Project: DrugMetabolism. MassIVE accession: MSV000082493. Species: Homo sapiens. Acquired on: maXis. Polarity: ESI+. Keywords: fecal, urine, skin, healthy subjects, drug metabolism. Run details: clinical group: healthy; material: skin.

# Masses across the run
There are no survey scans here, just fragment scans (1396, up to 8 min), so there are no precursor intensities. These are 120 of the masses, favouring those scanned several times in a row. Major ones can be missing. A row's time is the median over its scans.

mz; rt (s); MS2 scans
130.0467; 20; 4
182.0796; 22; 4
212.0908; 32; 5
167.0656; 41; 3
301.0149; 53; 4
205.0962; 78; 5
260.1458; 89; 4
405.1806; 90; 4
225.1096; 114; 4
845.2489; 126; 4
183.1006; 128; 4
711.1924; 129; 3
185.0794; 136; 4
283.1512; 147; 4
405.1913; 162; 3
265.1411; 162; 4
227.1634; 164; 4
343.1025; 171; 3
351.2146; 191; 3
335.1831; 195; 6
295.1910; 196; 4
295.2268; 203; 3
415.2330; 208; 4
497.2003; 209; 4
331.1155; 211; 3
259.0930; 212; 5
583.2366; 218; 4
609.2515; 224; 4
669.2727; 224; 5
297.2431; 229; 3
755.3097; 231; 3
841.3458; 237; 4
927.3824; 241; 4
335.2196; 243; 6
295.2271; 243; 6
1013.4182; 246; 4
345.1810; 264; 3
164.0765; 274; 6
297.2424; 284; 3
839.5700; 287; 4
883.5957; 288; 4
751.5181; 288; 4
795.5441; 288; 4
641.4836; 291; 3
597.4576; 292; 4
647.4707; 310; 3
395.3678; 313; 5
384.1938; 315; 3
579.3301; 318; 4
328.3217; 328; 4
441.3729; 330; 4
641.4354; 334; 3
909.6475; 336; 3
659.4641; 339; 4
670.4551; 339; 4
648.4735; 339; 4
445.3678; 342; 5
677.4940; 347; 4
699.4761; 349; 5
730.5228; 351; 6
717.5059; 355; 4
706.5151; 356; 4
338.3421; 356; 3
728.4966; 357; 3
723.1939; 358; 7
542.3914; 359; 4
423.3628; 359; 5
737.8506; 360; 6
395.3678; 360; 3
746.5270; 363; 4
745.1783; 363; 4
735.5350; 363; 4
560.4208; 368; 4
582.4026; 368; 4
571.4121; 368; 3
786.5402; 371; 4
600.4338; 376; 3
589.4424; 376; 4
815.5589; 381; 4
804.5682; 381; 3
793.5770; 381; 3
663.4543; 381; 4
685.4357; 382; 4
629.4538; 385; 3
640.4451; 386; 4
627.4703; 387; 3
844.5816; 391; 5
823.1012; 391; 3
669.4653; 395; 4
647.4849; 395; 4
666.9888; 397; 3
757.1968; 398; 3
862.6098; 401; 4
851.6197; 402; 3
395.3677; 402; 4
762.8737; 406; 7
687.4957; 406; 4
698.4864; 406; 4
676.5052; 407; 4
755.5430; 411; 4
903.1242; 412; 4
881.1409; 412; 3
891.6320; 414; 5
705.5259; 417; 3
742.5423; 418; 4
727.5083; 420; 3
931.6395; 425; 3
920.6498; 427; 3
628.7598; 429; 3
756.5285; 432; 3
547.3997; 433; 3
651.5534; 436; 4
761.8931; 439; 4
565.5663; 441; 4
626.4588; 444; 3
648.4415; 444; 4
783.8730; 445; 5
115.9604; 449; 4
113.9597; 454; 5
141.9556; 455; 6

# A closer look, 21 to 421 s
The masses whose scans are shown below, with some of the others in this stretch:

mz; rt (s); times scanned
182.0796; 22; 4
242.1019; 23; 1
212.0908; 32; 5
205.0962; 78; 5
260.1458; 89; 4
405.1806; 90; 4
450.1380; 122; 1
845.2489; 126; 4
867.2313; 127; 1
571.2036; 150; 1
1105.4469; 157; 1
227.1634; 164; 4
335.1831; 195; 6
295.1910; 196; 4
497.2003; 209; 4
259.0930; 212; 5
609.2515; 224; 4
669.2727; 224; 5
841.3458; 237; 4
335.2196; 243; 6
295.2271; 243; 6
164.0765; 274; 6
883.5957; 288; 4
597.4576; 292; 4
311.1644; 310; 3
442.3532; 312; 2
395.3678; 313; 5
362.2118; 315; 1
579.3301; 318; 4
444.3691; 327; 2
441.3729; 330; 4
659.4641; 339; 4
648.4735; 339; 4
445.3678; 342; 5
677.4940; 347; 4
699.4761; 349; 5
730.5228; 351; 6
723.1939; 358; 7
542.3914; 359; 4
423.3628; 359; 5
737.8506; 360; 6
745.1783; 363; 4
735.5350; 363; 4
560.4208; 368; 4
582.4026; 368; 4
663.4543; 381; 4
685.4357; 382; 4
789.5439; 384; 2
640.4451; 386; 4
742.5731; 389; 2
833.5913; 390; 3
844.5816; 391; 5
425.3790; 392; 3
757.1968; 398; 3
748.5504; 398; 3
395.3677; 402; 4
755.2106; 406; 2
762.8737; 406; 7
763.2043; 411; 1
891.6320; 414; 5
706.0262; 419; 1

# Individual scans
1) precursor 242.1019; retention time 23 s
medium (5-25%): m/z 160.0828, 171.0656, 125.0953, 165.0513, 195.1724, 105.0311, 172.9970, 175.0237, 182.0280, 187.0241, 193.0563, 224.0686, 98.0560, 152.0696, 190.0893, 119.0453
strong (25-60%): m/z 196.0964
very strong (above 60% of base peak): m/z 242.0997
Best ion formula, uncertain: C11H16NO5+.

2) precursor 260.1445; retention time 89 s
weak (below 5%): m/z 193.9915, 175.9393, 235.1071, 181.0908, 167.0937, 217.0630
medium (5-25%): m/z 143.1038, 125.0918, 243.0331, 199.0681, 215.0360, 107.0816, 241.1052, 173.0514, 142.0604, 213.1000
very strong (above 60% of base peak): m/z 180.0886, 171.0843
Formula candidates: C11H22N3O2S+ 0.09.

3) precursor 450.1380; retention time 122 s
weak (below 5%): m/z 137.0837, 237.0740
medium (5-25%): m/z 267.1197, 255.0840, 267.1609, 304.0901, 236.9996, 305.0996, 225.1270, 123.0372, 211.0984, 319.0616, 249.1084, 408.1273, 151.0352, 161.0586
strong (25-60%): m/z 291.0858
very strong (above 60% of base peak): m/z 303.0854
Best ion formula, uncertain: C21H24NO10+.
Fragment ions: 408.1273 = C19H22NO9+ | 305.0996 = C16H17O6+ | 303.0854 = C16H15O6+ | 291.0858 = C15H15O6+ | 267.1197 = C14H19O5+ | 255.0840 = C12H15O6+ | 249.1084 = C14H17O4+ | 237.0740 = C12H13O5+ | 225.1270 = C16H17O+ | 161.0586 = C10H9O2+

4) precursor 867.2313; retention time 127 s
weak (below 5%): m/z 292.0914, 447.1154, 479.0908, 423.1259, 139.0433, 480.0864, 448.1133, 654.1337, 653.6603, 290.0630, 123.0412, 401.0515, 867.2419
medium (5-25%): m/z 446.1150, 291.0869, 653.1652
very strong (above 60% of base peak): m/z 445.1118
The ion is C40H44NaO20+.
Fragment ions: 291.0869 = C15H15O6+

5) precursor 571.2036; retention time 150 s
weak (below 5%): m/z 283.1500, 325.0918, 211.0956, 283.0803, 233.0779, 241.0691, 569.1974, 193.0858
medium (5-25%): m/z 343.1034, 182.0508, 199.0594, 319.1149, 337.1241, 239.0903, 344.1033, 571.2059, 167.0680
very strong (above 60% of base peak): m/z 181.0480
Ion C26H35O14+, likely [M+H]+ of C26H34O14; structure open.
Fragment ions: 571.2059 = C26H35O14+ precursor | 343.1034 = C15H19O9+ | 337.1241 = C17H21O7+ | 325.0918 = C15H17O8+ | 319.1149 = C17H19O6+ | 283.1500 = C15H23O5+ | 239.0903 = C12H15O5+ | 199.0594 = C9H11O5+ | 181.0480 = C9H9O4+ | 167.0680 = C9H11O3+

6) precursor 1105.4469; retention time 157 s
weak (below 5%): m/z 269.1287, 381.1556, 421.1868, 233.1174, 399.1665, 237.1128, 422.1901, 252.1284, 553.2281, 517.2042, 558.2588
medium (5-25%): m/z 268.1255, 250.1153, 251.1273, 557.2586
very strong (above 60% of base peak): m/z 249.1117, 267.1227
The ion is C54H73O24+.
Fragment ions: 381.1556 = C19H25O8+ | 267.1227 = C14H19O5+ | 251.1273 = C14H19O4+ | 249.1117 = C14H17O4+

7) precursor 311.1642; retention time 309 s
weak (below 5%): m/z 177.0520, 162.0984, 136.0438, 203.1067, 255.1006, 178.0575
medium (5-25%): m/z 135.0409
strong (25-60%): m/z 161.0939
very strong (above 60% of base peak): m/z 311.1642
Level 2: Avobenzone | C20H22O3 | [M+H]+ | COc1ccc(C(=O)CC(=O)c2ccc(C(C)(C)C)cc2)cc1. Class: Phenylpropanoids and polyketides > Linear 1,3-diarylpropanoids.
Fragment ions: 311.1642 = C20H23O3+ precursor | 255.1006 = C16H15O3+ | 203.1067 = C13H15O2+ | 177.0520 = C10H9O3+ | 161.0939 = C11H13O+

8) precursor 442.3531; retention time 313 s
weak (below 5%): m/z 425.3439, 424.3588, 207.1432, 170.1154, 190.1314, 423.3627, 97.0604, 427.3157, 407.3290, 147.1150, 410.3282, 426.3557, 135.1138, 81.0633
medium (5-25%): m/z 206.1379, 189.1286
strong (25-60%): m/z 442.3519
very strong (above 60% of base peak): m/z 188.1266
Ion C25H48NO5+, likely [M+H]+ of C25H47NO5; structure open. Likely class: Fatty Acyls.
Fragment ions: 206.1379 = C9H20NO4+ | 188.1266 = C9H18NO3+

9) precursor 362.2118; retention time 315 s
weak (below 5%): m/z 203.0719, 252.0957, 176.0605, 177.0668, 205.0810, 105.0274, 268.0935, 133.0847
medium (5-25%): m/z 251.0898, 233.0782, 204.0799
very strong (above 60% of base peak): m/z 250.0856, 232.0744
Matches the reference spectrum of Octocrylene. Formula C24H27NO2, ion [M+H]+, structure CCCCC(CC)COC(=O)C(C#N)=C(c1ccccc1)c1ccccc1.
Fragment ions: 250.0856 = C16H12NO2+ | 232.0744 = C16H10NO+ | 204.0799 = C15H10N+

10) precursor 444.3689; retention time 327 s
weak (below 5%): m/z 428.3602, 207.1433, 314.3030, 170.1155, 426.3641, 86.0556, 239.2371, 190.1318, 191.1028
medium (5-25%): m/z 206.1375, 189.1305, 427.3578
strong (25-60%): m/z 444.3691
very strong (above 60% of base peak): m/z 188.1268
Ion C25H50NO5+, likely [M+H]+ of C25H49NO5; structure open. Likely class: Fatty Acyls.
Fragment ions: 444.3691 = C25H50NO5+ precursor | 206.1375 = C9H20NO4+ | 188.1268 = C9H18NO3+
Ranked candidates for C25H49NO5 [M+H]+: CCCCCCCCCCCCCCCC(=O)OCCCNC(=O)C(O)C(C)(C)CO (in silico), p=0.21 | CCCCCCCCCCCCCCCC(=O)OCC(C)(C)C(O)C(=O)NCCCO, p=0.06 | other, p=0.73

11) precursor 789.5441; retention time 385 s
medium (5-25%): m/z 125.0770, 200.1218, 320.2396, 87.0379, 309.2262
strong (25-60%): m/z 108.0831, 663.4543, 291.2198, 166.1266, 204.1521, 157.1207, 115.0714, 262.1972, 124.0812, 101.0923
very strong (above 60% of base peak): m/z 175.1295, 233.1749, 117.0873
Best ion formula, uncertain: C46H78O8P+. Another ion of the same compound would help confirm this. Much of the strong signal is not assigned to this ion.

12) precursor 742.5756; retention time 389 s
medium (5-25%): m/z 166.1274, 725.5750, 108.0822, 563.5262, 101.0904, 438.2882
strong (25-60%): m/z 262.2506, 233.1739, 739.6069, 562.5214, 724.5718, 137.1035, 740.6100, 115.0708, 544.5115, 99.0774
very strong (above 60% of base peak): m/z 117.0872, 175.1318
Best ion formula, uncertain: C42H80NO9+. A better scan would help confirm this.

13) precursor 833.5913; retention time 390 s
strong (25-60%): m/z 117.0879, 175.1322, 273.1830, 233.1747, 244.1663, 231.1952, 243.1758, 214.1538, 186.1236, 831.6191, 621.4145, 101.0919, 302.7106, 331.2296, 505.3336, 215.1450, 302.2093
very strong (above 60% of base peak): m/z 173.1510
A weak lead: PC 40:7, C48H82NO8P, [M+H]+. The selected precursor is its M+1 isotope peak.

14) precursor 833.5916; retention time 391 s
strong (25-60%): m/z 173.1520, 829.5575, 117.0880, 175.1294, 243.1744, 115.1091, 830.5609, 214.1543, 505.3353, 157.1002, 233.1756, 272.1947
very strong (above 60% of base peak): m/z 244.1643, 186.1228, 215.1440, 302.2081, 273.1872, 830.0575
A weak lead: PC 40:7, C48H82NO8P, [M+H]+. The selected precursor is its M+1 isotope peak.

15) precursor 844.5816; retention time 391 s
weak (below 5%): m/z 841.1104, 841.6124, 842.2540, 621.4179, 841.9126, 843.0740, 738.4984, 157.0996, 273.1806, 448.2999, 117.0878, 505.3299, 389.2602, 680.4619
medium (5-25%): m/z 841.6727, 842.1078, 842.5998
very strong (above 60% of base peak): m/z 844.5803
No annotation.

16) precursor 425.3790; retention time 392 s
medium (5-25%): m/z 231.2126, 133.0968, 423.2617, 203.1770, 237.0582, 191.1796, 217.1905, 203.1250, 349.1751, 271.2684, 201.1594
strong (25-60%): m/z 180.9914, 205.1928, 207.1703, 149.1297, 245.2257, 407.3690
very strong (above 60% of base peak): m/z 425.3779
Best ion formula, uncertain: C30H49O+.

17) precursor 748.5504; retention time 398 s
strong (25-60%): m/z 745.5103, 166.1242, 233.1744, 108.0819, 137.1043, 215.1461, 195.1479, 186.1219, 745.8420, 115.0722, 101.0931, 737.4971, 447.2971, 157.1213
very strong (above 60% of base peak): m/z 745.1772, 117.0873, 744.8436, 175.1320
Best ion formula, uncertain: C40H78NO11+. This spectrum alone may not be enough to confirm it. Much of the strong signal is not assigned to this ion.

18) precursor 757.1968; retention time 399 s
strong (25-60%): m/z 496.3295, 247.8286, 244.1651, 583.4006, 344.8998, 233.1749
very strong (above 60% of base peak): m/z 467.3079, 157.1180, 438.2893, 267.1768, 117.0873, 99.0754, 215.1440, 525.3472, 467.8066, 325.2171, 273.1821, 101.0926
Not annotated.

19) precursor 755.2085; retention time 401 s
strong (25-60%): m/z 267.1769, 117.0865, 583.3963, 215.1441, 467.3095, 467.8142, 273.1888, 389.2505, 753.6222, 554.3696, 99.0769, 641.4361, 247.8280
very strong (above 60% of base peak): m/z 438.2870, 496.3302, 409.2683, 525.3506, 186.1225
No annotation.

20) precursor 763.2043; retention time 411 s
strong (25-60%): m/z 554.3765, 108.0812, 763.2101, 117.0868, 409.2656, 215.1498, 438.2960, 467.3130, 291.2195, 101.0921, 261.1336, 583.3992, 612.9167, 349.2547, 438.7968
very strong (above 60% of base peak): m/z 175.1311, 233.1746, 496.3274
Low-mass fragments fit 108.0812 C7H10N+.

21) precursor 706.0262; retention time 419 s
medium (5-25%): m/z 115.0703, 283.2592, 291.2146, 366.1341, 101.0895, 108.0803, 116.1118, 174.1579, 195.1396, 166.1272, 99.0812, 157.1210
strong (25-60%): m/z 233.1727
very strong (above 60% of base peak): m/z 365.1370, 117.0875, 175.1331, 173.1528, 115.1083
Formula only (level 4): C20H22BrF2N5O16, [M+H]+.
Fragment ions: 173.1528 = C10H21O2+ | 157.1210 = C9H17O2+ | 99.0812 = C6H11O+

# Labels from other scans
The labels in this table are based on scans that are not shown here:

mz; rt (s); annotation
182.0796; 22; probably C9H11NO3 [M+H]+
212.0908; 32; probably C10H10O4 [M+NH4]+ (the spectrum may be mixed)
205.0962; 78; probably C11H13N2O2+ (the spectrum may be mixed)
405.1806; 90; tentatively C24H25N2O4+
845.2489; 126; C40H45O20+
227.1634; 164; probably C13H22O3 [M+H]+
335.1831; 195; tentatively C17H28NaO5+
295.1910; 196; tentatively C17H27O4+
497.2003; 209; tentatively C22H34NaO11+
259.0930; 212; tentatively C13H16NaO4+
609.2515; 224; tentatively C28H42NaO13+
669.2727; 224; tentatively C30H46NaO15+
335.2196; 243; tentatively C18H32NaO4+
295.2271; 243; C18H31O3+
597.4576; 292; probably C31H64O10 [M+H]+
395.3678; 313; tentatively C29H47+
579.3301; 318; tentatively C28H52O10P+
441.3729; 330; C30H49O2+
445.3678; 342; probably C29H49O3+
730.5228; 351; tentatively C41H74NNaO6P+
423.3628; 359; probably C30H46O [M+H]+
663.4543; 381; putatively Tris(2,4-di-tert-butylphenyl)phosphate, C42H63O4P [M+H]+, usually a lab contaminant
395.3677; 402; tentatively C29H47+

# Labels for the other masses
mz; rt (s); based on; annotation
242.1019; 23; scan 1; tentatively C11H16NO5+
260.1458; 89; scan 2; unknown
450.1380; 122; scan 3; tentatively C21H24NO10+
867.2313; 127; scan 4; C40H44NaO20+
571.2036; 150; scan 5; probably C26H34O14 [M+H]+
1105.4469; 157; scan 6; C54H73O24+
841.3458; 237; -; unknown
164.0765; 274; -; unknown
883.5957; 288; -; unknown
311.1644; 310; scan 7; putatively Avobenzone, C20H22O3 [M+H]+
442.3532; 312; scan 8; probably C25H47NO5 [M+H]+
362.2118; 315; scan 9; putatively Octocrylene, C24H27NO2 [M+H]+, usually a lab contaminant
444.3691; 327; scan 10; probably C25H49NO5 [M+H]+
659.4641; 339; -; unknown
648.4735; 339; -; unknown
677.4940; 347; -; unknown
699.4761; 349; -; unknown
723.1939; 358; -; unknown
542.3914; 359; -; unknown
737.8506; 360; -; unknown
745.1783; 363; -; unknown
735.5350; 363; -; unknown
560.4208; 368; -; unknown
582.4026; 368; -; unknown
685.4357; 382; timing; probably [M+Na]+ of the molecule that gives 663.4543 (putatively Tris(2,4-di-tert-butylphenyl)phosphate), usually a lab contaminant
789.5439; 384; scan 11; tentatively C46H78O8P+ (the spectrum may be mixed)
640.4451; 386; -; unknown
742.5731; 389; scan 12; tentatively C42H80NO9+
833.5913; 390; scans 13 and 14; perhaps an isotope peak of C48H83NO8P+
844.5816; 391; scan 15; unknown
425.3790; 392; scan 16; tentatively C30H49O+
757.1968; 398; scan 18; unknown
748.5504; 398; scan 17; tentatively C40H78NO11+ (the spectrum may be mixed)
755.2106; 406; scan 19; unknown
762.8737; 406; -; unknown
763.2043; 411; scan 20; unknown
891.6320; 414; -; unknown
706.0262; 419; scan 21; probably C20H22BrF2N5O16 [M+H]+

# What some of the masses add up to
- At 381 s, 2 masses probably come from one molecule, putatively Tris(2,4-di-tert-butylphenyl)phosphate (C42H63O4P), usually a lab contaminant: 663.4543 [M+H]+ and 685.4357 [M+Na]+.